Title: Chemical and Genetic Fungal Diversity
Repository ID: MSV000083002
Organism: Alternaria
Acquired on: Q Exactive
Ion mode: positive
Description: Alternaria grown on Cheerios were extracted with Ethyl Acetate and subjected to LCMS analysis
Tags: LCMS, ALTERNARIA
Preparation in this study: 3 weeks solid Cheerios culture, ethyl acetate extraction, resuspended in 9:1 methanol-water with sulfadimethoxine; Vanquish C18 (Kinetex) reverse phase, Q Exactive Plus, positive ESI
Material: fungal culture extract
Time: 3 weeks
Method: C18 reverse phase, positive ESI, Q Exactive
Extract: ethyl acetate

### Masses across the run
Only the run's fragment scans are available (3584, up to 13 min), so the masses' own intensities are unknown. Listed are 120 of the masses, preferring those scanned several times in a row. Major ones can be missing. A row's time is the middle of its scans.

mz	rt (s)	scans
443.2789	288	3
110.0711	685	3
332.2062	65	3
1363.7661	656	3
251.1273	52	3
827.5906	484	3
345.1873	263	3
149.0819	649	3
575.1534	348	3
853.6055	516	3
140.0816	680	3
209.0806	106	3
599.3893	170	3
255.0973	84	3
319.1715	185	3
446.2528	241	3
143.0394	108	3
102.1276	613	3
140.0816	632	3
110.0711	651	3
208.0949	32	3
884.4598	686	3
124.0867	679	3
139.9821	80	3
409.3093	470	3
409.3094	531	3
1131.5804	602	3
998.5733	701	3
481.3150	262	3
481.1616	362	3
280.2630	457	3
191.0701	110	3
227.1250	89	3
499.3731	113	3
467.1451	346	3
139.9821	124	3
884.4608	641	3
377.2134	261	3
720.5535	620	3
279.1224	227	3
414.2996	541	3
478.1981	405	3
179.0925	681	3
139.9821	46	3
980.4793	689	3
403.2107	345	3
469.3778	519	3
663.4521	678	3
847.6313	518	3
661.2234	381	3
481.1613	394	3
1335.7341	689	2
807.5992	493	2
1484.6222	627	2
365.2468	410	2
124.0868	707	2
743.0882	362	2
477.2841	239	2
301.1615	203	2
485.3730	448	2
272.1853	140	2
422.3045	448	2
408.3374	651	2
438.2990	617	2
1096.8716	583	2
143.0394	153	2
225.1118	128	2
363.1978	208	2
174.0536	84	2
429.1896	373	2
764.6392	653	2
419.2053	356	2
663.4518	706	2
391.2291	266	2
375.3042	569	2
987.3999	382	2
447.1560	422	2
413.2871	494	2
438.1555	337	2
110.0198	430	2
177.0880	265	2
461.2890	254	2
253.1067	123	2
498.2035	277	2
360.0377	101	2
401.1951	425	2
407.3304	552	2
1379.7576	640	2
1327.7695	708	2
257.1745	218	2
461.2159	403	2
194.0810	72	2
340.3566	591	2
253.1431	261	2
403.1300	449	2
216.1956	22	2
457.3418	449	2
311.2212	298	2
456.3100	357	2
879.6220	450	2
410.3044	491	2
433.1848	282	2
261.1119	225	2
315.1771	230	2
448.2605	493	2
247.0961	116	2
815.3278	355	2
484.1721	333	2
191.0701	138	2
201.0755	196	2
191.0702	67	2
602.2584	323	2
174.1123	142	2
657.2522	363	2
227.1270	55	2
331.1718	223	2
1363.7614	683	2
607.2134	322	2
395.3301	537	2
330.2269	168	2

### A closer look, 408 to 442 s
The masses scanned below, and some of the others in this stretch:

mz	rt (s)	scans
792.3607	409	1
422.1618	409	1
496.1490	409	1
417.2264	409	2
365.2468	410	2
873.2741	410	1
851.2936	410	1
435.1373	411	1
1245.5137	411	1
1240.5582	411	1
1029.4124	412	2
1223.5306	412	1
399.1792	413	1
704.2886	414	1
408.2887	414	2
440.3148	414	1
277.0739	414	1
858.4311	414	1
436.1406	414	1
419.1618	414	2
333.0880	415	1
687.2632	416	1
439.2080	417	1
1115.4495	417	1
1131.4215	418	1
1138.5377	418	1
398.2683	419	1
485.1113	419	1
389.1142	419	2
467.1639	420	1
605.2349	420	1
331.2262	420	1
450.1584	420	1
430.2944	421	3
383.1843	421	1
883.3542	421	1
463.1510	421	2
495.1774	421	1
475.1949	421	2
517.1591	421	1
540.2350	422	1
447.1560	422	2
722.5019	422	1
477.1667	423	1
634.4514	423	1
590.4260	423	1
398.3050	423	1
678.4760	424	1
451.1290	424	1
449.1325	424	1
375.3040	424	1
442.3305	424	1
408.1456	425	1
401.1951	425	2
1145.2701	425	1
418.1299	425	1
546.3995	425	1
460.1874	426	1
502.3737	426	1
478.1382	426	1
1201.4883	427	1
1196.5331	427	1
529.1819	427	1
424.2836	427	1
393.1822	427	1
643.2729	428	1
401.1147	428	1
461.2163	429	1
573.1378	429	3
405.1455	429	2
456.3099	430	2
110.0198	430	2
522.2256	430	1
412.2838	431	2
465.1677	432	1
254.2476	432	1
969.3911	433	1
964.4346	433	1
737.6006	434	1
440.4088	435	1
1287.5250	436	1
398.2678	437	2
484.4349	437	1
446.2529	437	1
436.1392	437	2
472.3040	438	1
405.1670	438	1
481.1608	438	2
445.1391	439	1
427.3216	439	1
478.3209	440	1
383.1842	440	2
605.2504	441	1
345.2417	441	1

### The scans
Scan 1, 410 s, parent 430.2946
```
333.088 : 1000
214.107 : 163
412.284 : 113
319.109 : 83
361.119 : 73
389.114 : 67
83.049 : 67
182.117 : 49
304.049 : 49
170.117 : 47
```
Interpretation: Best ion formula, uncertain: C26H40NO4+. Much of the strong signal is not assigned to this ion.

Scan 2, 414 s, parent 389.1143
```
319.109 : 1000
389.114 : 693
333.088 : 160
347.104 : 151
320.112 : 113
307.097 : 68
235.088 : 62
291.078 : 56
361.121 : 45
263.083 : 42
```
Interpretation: Reads as metal adduct ion. (p = 0.74)

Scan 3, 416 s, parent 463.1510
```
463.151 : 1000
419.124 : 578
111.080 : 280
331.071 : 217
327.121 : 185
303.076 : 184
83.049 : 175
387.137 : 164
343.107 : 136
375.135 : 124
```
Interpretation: Best ion formula, uncertain: C24H28ClO7+. (p = 0.77).
Assigned peaks:
- 83.049 C5H7O+
- 111.080 C7H11O+
- 303.076 C17H16ClO3+
- 331.071 C18H16ClO4+
- 375.135 C21H24ClO4+ loss of C3H4O3
- 387.137 C22H24ClO4+ loss of C2H4O3
- 419.124 C22H24ClO6+ loss of C2H4O
- 463.151 C24H28ClO7+ precursor

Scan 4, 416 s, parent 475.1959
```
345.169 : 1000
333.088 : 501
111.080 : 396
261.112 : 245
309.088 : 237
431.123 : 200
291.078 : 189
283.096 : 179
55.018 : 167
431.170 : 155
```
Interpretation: Best ion formula, uncertain: C25H31O9+. (p = 0.53).
Assigned peaks:
- 55.018 C3H3O+
- 111.080 C7H11O+
- 261.112 C15H17O4+
- 283.096 C17H15O4+
- 345.169 C20H25O5+
- 431.170 C23H27O8+ loss of C2H4O

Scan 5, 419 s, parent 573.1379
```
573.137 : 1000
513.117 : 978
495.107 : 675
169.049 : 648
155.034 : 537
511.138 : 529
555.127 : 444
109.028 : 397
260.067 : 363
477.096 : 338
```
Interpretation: Likely Xanthoquinodin A1, COC(=O)C12Oc3cc4c(c(O)c3C(O)=C1C(=O)CCC2O)C1C=CC2(C4)C(=O)c3cc(C)cc(O)c3C(O)=C2C1=O or a close isomer (C31H24O11, [M+H]+). (p = 0.71).
Assigned peaks:
- 109.028 C6H5O2+
- 155.034 C7H7O4+
- 169.049 C8H9O4+
- 260.067 C14H12O5+•
- 477.096 C29H17O7+
- 495.107 C29H19O8+ loss of C2H6O3
- 511.138 C30H23O8+ loss of CH2O3
- 513.117 C29H21O9+ loss of C2H4O2
- 555.127 C31H23O10+ loss of H2O
- 573.137 C31H25O11+ precursor

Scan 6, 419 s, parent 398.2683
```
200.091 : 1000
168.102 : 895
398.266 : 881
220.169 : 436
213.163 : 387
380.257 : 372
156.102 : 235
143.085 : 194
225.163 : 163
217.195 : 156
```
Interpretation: Losses from the precursor: H2O to 380.257. Fragments with one fitting formula: 156.102 C8H14NO2+, 143.085 C11H11+. No formula scored well. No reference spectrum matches.

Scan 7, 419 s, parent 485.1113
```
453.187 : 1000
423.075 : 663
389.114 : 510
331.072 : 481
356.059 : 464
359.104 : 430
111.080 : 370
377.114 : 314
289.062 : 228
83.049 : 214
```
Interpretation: Fragments with one fitting formula: 111.080 C7H11O+, 83.049 C5H7O+. No formula scored well. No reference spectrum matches.

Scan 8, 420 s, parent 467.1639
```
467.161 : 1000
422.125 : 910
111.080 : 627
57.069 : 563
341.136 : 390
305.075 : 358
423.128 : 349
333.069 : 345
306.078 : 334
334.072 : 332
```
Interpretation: Fragments with one fitting formula: 111.080 C7H11O+, 57.069 C4H9+. No formula scored well. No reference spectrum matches.

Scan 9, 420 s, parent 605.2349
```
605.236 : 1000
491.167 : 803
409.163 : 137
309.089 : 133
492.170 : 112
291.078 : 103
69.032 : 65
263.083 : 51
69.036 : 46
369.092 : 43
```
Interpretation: Likely formula C32H38O10 ([M+Na]+, ion C32H38NaO10+). (p = 0.97).
Assigned peaks:
- 69.032 C2H6NaO+
- 291.078 C20H12NaO+
- 309.089 C20H14NaO2+
- 491.167 C26H28NaO8+
- 605.236 C32H38NaO10+ precursor

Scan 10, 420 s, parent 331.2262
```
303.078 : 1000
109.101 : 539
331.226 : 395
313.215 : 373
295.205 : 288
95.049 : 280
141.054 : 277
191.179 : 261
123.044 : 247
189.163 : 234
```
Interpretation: Likely formula C21H30O3 ([M+H]+, ion C21H31O3+). (p = 0.86). Class: Prenol lipids.
Assigned peaks:
- 95.049 C6H7O+
- 109.101 C8H13+
- 123.044 C7H7O2+
- 141.054 C7H9O3+
- 189.163 C14H21+
- 191.179 C14H23+
- 295.205 C21H27O+ loss of 2 H2O
- 313.215 C21H29O2+ loss of H2O
- 331.226 C21H31O3+ precursor

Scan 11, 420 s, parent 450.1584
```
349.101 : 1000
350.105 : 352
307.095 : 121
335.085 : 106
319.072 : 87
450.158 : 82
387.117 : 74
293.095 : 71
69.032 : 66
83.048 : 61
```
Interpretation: No formula scored well. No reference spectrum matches.

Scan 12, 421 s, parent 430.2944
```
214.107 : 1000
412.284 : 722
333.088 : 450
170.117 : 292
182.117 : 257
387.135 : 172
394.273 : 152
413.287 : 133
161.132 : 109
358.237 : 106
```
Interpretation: [M+H]+ of C26H39NO4, probably CCC(C)c1c(O)c(C(=O)C2C3C(C)CC(C)CC3C=CC2C2(C)OC2C)c(O)n1C. (p = 0.73).
Candidates for C26H39NO4 [M+H]+, with the chance of each:
- CCC(C)c1c(O)c(C(=O)C2C3C(C)CC(C)CC3C=CC2C2(C)OC2C)c(O)n1C 73%
- C=C(C(C)O)C1C=CC2CC(C)CC(C)C2C1C(O)=C1C(=O)C(C(C)CC)N(C)C1=O 8%
- CC1=CC2CC(C)CC(C)C2C(C(=O)C2=C(O)C(C(C)C)N(C)C2=O)C1C1(C)OC1C 3%
- something else 16%
Assigned peaks:
- 161.132 C12H17+
- 170.117 C9H16NO2+ from *c1c(O)c(C(C)CC)n(C)c1O
- 182.117 C10H16NO2+
- 214.107 C10H16NO4+
- 358.237 C22H32NO3+ from *C1C=CC2CC(C)CC(C)C2C1C(=O)c1c(O)c(C(C)CC)n(C)c1O
- 394.273 C26H36NO2+ loss of 2 H2O
- 412.284 C26H38NO3+ loss of H2O

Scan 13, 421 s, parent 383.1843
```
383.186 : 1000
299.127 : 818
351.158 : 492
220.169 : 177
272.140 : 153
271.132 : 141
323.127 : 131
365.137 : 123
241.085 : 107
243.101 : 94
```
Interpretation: Best ion formula, uncertain: C23H27O5+. (p = 0.82).
Candidates for C23H26O5 [M+H]+, with the chance of each:
- CC=C(C)C(=O)c1c(OC)c2c(c3c(CCC)cc(=O)oc13)OC(C)(C)C=C2 11%
- CC=C(C)C(=O)c1c2c(c3oc(=O)cc(CCC)c3c1OC)C=CC(C)(C)O2 6%
- something else 83%
Assigned peaks:
- 241.085 C15H13O3+
- 243.101 C15H15O3+
- 271.132 C17H19O3+
- 272.140 C17H20O3+•
- 299.127 C18H19O4+ loss of C5H8O
- 323.127 C20H19O4+ loss of C3H8O
- 351.158 C22H23O4+ loss of CH4O
- 383.186 C23H27O5+ precursor

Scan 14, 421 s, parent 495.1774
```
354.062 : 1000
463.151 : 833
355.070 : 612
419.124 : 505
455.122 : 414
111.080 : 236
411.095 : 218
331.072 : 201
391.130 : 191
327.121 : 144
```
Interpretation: Losses from the precursor: CH4O to 463.151. Fragments with one fitting formula: 111.080 C7H11O+. No formula scored well. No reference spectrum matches.

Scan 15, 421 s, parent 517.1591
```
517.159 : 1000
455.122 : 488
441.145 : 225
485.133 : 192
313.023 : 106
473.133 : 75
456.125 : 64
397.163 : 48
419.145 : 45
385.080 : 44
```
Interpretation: Losses from the precursor: CH4O to 485.133. Tentative formulas, best first: C20H29N4O10S+ 0.09. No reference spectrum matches.

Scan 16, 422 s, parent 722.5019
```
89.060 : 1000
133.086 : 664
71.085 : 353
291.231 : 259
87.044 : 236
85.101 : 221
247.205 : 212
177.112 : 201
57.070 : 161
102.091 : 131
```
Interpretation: Tentatively CCCCCCCCCc1ccc(OCCOCCOCCOCCOCCOCCOCCOCCOCCOCCOCCO)cc1 or a related isomer (C37H68O12, [M+NH4]+). (p = 0.52). Class: Phenol ethers.
Candidates for C37H68O12 [M+NH4]+, with the chance of each:
- CCCCCCCCCc1ccc(OCCOCCOCCOCCOCCOCCOCCOCCOCCOCCOCCO)cc1 37%
- CCCCCCC(C)(C)c1ccc(OCCOCCOCCOCCOCCOCCOCCOCCOCCOCCOCCO)cc1 11%
- CCC(C)CCC(CC)c1ccc(OCCOCCOCCOCCOCCOCCOCCOCCOCCOCCOCCO)cc1 6%
- something else 46%
Assigned peaks:
- 57.070 C4H9+
- 71.085 C5H11+
- 85.101 C6H13+
- 87.044 C4H7O2+
- 89.060 C4H9O2+
- 133.086 C6H13O3+
- 177.112 C8H17O4+
- 247.205 C17H27O+
- 291.231 C19H31O2+

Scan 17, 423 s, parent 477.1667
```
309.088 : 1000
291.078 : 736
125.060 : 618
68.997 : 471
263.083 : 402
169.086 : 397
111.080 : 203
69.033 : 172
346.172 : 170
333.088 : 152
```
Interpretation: Fragments with one fitting formula: 125.060 C7H9O2+, 111.080 C7H11O+, 69.033 C4H5O+. No formula scored well. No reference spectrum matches.

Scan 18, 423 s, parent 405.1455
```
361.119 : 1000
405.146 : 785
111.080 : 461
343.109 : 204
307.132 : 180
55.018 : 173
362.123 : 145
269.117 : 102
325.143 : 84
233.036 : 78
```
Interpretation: Tentative formulas, best first: C21H26O6P+ 0.64. The first would be C21H25O6P as [M+H]+. Assuming C21H26O6P+: peaks explained: 361.119 C19H22O5P+, 343.109 C19H20O4P+, 307.132 C20H19O3+, 269.117 C17H17O3+, 233.036 C12H10O3P+, 111.080 C7H11O+, 55.018 C3H3O+. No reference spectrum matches.

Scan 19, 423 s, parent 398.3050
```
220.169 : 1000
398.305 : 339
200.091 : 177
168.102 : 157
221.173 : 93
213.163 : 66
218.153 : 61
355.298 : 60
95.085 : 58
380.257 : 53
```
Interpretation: Level 4: C26H40NO2+.
Assigned peaks:
- 95.085 C7H11+
- 168.102 C9H14NO2+
- 213.163 C16H21+
- 218.153 C14H20NO+
- 220.169 C14H22NO+
- 355.298 C25H39O+ loss of HNCO
- 398.305 C26H40NO2+ precursor

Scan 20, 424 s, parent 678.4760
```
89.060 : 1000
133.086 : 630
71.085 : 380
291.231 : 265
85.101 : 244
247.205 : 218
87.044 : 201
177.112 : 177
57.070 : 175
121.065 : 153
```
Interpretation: Tentatively CCCCCCCCCc1ccc(OCCOCCOCCOCCOCCOCCOCCOCCOCCOCCO)cc1 or a related isomer (C35H64O11, [M+NH4]+). (p = 0.52). Class: Phenol ethers.
Candidates for C35H64O11 [M+NH4]+, with the chance of each:
- CCCCCCCCCc1ccc(OCCOCCOCCOCCOCCOCCOCCOCCOCCOCCO)cc1 18%
- CCCCCCC(C)(C)c1ccc(OCCOCCOCCOCCOCCOCCOCCOCCOCCOCCO)cc1 14%
- CC(C)CC(C)CC(C)c1ccc(OCCOCCOCCOCCOCCOCCOCCOCCOCCOCCO)cc1 6%
- something else 62%
Assigned peaks:
- 57.070 C4H9+
- 71.085 C5H11+
- 85.101 C6H13+
- 87.044 C4H7O2+
- 89.060 C4H9O2+
- 121.065 C8H9O+
- 133.086 C6H13O3+
- 177.112 C8H17O4+
- 247.205 C17H27O+
- 291.231 C19H31O2+

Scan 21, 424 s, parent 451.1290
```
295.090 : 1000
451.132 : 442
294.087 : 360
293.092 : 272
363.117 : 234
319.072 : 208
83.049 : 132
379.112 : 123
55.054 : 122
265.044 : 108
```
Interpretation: Fragments with one fitting formula: 83.049 C5H7O+, 55.054 C4H7+. Tentative formulas, best first: C22H24N2NaO5S+ 0.16. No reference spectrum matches.

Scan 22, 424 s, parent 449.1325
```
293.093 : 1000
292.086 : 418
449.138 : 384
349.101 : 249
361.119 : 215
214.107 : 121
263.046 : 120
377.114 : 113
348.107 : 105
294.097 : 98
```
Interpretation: No formula scored well. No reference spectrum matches.

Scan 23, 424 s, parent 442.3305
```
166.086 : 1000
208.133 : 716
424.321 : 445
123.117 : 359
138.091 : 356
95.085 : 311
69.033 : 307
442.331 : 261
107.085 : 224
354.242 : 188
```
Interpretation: Likely formula C28H43NO3 ([M+H]+, ion C28H44NO3+). (p = 0.76).
Assigned peaks:
- 69.033 C4H5O+
- 95.085 C7H11+
- 107.085 C8H11+
- 123.117 C9H15+
- 138.091 C8H12NO+
- 166.086 C9H12NO2+
- 208.133 C12H18NO2+
- 354.242 C23H32NO2+ loss of C5H12O
- 424.321 C28H42NO2+ loss of H2O
- 442.331 C28H44NO3+ precursor

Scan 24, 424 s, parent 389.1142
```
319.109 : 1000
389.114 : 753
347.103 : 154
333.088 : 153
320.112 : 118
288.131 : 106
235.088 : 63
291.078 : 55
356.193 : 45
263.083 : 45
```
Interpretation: Reads as metal adduct ion. (p = 0.74)

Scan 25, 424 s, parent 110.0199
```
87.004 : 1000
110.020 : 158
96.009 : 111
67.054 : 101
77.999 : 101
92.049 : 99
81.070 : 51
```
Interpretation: Reads as inorganic or metal-containing ion. A better scan would help confirm this. (p = 0.89)

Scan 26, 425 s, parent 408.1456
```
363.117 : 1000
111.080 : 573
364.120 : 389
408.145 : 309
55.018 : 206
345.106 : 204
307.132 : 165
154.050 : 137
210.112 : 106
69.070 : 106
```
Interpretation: Fragments with one fitting formula: 154.050 C7H8NO3+, 111.080 C7H11O+, 69.070 C5H9+, 55.018 C3H3O+. No formula scored well. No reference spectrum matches.

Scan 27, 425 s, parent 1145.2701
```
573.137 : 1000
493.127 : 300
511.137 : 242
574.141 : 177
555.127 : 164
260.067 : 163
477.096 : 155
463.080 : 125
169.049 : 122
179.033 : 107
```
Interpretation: Composition C62H49O22+; not identified further. Much of the strong signal is not assigned to this ion.

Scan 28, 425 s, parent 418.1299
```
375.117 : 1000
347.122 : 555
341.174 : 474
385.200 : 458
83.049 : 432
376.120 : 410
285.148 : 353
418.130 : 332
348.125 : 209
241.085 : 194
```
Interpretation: Fragments with one fitting formula: 83.049 C5H7O+. No formula scored well. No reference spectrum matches.

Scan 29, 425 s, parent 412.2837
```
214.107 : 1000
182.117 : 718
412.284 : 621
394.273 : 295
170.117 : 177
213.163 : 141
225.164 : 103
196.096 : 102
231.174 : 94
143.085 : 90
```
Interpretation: Composition C26H38NO3+; not identified further. (p = 0.99). Class: Prenol lipids.
Assigned peaks:
- 143.085 C11H11+
- 170.117 C9H16NO2+
- 182.117 C10H16NO2+
- 196.096 C10H14NO3+
- 213.163 C16H21+
- 225.164 C17H21+
- 231.174 C16H23O+
- 394.273 C26H36NO2+ loss of H2O
- 412.284 C26H38NO3+ precursor

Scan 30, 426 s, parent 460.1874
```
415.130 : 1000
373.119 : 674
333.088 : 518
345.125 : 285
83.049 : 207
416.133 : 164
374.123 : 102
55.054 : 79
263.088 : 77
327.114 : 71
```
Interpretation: Losses from the precursor: C2H7N to 415.130. Fragments with one fitting formula: 83.049 C5H7O+, 55.054 C4H7+. No formula scored well. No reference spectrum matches.

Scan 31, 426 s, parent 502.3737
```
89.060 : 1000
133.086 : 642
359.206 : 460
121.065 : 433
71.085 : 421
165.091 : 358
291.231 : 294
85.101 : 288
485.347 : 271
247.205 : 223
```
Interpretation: Likely formula C27H48O7 ([M+NH4]+, ion C27H52NO7+). (p = 0.97). Class: Benzene and substituted derivatives.
Candidates for C27H48O7 [M+NH4]+, with the chance of each:
- CCCCCCC(C)(C)c1ccc(OCCOCCOCCOCCOCCOCCO)cc1 21%
- CCCCCCCCCc1ccc(OCCOCCOCCOCCOCCOCCO)cc1 14%
- something else 65%
Assigned peaks:
- 71.085 C5H11+
- 85.101 C6H13+
- 121.065 C8H9O+
- 165.091 C10H13O2+
- 247.205 C17H27O+
- 359.206 C18H31O7+
- 485.347 C27H49O7+ loss of NH3

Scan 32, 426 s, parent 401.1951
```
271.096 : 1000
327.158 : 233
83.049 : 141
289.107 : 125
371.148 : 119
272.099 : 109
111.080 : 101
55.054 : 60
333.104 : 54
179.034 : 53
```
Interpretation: Likely formula C23H28O6 ([M+H]+, ion C23H29O6+). (p = 0.83).
Candidates for C23H28O6 [M+H]+, with the chance of each:
- CCCCCCC(=O)OC(CC=C(C)C)C1=CC(=O)c2c(O)ccc(O)c2C1=O 20%
- something else 80%
Assigned peaks:
- 55.054 C4H7+
- 83.049 C5H7O+
- 111.080 C7H11O+
- 179.034 C9H7O4+
- 271.096 C16H15O4+
- 289.107 C16H17O5+
- 327.158 C20H23O4+ loss of C3H6O2
- 371.148 C21H23O6+ loss of C2H6

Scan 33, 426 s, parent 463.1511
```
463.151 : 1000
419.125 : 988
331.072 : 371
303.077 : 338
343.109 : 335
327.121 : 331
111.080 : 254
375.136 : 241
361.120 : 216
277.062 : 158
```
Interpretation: Best ion formula, uncertain: C24H28ClO7+. (p = 0.77).
Assigned peaks:
- 111.080 C7H11O+
- 277.062 C15H14ClO3+
- 303.077 C17H16ClO3+
- 331.072 C18H16ClO4+
- 343.109 C20H20ClO3+
- 361.120 C20H22ClO4+
- 375.136 C21H24ClO4+ loss of C3H4O3
- 419.125 C22H24ClO6+ loss of C2H4O
- 463.151 C24H28ClO7+ precursor

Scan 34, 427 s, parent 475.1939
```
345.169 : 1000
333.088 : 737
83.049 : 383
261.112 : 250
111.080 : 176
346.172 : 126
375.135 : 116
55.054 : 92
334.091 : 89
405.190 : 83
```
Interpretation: Fragments with one fitting formula: 111.080 C7H11O+, 83.049 C5H7O+, 55.054 C4H7+. No formula scored well. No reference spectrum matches.

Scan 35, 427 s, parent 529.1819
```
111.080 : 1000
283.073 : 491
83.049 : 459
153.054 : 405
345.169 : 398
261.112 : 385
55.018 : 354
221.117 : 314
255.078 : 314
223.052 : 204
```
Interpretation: Fragments with one fitting formula: 153.054 C8H9O3+, 111.080 C7H11O+, 83.049 C5H7O+, 55.018 C3H3O+. Tentative formulas, best first: C29H30NaO8+ 0.33. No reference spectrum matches.

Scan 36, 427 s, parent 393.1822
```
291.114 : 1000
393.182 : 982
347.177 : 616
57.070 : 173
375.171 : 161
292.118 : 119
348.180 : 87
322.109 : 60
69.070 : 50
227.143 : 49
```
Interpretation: Likely formula C22H29ClO4 ([M+H]+, ion C22H30ClO4+). (p = 0.92).
Assigned peaks:
- 57.070 C4H9+
- 69.070 C5H9+
- 227.143 C16H19O+
- 291.114 C17H20ClO2+
- 347.177 C21H28ClO2+ loss of CH2O2
- 375.171 C22H28ClO3+ loss of H2O
- 393.182 C22H30ClO4+ precursor

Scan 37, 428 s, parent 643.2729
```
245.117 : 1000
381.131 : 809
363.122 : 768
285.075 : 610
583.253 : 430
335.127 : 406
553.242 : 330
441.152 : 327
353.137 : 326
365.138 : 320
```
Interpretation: Composition C34H43O12+; not identified further. (p = 0.95).
Candidates for C34H42O12 [M+H]+, with the chance of each:
- didehydrocochliodone A, CC(=O)OC1(C)C(=O)C(C2=C3CC4(CCCC(C)O4)OCC3C(=O)C(C)(OC(C)=O)C2=O)=C2CC3(CCCC(C)O3)OCC2C1=O 42%
- something else 58%
Assigned peaks:
- 245.117 C15H17O3+
- 285.075 C16H13O5+
- 335.127 C21H19O4+
- 353.137 C21H21O5+
- 363.122 C22H19O5+
- 365.138 C22H21O5+
- 441.152 C24H25O8+
- 553.242 C31H37O9+ loss of C3H6O3
- 583.253 C32H39O10+ loss of C2H4O2

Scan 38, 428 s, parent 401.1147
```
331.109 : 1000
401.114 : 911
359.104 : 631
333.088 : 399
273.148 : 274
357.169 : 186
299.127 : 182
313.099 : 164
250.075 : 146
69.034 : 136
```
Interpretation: Losses from the precursor: C2H2O to 359.104. Tentative formulas, best first: C21H22O6P+ 0.55; C22H22ClO5+ 0.11. The first would be C21H21O6P as [M+H]+. Assuming C21H22O6P+: assigned product ions: 359.104 C19H20O5P+, 333.088 C17H18O5P+, 331.109 C18H20O4P+, 313.099 C18H18O3P+, 69.034 C4H5O+. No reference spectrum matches.

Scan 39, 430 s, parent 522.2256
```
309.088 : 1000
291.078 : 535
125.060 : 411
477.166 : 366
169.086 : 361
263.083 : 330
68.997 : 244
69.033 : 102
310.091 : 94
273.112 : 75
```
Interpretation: Fragments with one fitting formula: 125.060 C7H9O2+, 69.033 C4H5O+. No formula scored well. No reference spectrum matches.

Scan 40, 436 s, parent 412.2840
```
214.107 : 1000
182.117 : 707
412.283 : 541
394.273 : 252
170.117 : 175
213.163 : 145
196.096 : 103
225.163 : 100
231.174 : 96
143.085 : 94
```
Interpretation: Composition C26H38NO3+; not identified further. (p = 0.99).
Assigned peaks:
- 143.085 C11H11+
- 170.117 C9H16NO2+
- 182.117 C10H16NO2+
- 196.096 C10H14NO3+
- 213.163 C16H21+
- 225.163 C17H21+
- 231.174 C16H23O+
- 394.273 C26H36NO2+ loss of H2O
- 412.283 C26H38NO3+ precursor

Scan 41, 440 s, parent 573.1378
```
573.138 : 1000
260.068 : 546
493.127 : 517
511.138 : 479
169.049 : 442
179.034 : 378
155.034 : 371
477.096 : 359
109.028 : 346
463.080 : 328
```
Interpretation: Likely Xanthoquinodin A1, COC(=O)C12Oc3cc4c(c(O)c3C(O)=C1C(=O)CCC2O)C1C=CC2(C4)C(=O)c3cc(C)cc(O)c3C(O)=C2C1=O or a close isomer (C31H24O11, [M+H]+). (p = 0.83).
Candidates for C31H24O11 [M+H]+, with the chance of each:
- Xanthoquinodin A1, COC(=O)C12Oc3cc4c(c(O)c3C(O)=C1C(=O)CCC2O)C1C=CC2(C4)C(=O)c3cc(C)cc(O)c3C(O)=C2C1=O 32%
- Xanthoquinodin B9, COC(=O)C12Oc3c(c(O)cc4c3C3C=CC5(C4)C(=O)c4cc(C)cc(O)c4C(O)=C5C3=O)C(O)=C1C(=O)CCC2O 5%
- something else 63%
Assigned peaks:
- 109.028 C6H5O2+
- 155.034 C7H7O4+
- 169.049 C8H9O4+
- 179.034 C9H7O4+
- 260.068 C14H12O5+•
- 463.080 C28H15O7+
- 477.096 C29H17O7+
- 493.127 C30H21O7+ loss of CH4O4
- 511.138 C30H23O8+ loss of CH2O3
- 573.138 C31H25O11+ precursor

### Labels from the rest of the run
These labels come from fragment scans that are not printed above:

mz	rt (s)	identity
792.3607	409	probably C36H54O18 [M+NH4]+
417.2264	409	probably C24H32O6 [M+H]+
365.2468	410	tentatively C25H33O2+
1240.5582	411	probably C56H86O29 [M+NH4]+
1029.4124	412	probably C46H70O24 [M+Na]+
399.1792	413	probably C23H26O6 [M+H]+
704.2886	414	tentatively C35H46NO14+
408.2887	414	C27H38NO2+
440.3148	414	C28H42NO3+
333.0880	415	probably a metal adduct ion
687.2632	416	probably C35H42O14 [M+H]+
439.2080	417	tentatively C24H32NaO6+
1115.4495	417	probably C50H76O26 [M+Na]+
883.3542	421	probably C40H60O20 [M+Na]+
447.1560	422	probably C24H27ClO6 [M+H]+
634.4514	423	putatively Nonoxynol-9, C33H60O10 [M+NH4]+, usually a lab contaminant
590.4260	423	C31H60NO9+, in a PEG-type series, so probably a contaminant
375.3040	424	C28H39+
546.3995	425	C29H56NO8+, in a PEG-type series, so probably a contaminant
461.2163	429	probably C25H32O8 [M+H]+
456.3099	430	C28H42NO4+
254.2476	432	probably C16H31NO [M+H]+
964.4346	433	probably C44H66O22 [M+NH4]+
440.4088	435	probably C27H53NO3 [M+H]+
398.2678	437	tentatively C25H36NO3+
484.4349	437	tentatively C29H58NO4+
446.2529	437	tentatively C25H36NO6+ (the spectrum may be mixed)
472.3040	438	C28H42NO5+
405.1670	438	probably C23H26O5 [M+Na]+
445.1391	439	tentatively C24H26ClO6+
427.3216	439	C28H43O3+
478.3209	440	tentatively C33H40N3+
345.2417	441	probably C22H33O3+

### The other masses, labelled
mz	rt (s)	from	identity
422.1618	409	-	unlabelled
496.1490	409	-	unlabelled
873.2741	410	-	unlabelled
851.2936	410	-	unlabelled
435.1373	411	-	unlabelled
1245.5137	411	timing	probably [M+Na]+ of the molecule that gives 1240.5582 (C56H86O29)
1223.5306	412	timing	probably [M+H]+ of the molecule that gives 1240.5582 (C56H86O29)
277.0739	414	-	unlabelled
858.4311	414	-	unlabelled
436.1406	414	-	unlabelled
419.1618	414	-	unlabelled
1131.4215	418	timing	probably [M+K]+ of the molecule that gives 1115.4495 (C50H76O26)
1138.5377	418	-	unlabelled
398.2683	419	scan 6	unlabelled
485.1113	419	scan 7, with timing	probably [M+K]+ of the molecule that gives 447.1560 (C24H27ClO6)
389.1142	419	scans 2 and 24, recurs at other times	probably a metal adduct ion (perhaps background, or a peak's tail)
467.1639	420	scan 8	unlabelled
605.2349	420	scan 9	probably C32H38O10 [M+Na]+
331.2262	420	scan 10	probably C21H30O3 [M+H]+
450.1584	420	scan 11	unlabelled
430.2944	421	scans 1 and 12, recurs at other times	likely CCC(C)c1c(O)c(C(=O)C2C3C(C)CC(C)CC3C=CC2C2(C)OC2C)c(O)n1C, C26H39NO4 [M+H]+ (perhaps background, or a peak's tail)
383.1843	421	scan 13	tentatively C23H27O5+
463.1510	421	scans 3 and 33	tentatively C24H28ClO7+
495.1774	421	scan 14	unlabelled
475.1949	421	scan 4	tentatively C25H31O9+
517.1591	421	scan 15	unlabelled
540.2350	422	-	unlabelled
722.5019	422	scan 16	tentatively CCCCCCCCCc1ccc(OCCOCCOCCOCCOCCOCCOCCOCCOCCOCCOCCO)cc1 or an isomer, C37H68O12 [M+NH4]+, usually a lab contaminant
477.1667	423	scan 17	unlabelled
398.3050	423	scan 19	C26H40NO2+
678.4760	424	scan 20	tentatively CCCCCCCCCc1ccc(OCCOCCOCCOCCOCCOCCOCCOCCOCCOCCO)cc1 or an isomer, C35H64O11 [M+NH4]+, usually a lab contaminant
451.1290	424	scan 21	unlabelled
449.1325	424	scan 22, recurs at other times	unlabelled (perhaps background, or a peak's tail)
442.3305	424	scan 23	probably C28H43NO3 [M+H]+
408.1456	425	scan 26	unlabelled
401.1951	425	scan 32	probably C23H28O6 [M+H]+
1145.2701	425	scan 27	probably C62H49O22+ (the spectrum may be mixed)
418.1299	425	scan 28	unlabelled
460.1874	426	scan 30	unlabelled
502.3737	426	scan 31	probably C27H48O7 [M+NH4]+
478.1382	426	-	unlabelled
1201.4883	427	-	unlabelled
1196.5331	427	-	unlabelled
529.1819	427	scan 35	unlabelled
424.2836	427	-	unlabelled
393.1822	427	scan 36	probably C22H29ClO4 [M+H]+
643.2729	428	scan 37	C34H43O12+
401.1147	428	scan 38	unlabelled
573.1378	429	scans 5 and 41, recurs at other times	likely Xanthoquinodin A1 or an isomer, C31H24O11 [M+H]+ (perhaps background, or a peak's tail)
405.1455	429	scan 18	unlabelled
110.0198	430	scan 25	probably an inorganic or metal-containing ion
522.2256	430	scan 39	unlabelled
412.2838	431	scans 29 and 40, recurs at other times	C26H38NO3+ (perhaps background, or a peak's tail)
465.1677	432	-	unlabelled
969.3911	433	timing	probably [M+Na]+ of the molecule that gives 964.4346 (C44H66O22)
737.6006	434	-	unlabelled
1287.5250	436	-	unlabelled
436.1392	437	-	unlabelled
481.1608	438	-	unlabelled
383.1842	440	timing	probably [M+H]+ of the molecule that gives 405.1670 (C23H26O5)
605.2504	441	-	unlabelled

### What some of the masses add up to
- At 411 s, 3 masses probably come from one molecule, C56H86O29: 1240.5582 [M+NH4]+, 1223.5306 [M+H]+ and 1245.5137 [M+Na]+.
- At 417 s, 2 masses probably come from one molecule, C50H76O26: 1115.4495 [M+Na]+ and 1131.4215 [M+K]+.
- At 422 s, 2 masses probably come from one molecule, C24H27ClO6: 447.1560 [M+H]+ and 485.1113 [M+K]+.
- At 433 s, 2 masses probably come from one molecule, C44H66O22: 964.4346 [M+NH4]+ and 969.3911 [M+Na]+.
- At 438 s, 2 masses probably come from one molecule, C23H26O5: 405.1670 [M+Na]+ and 383.1842 [M+H]+.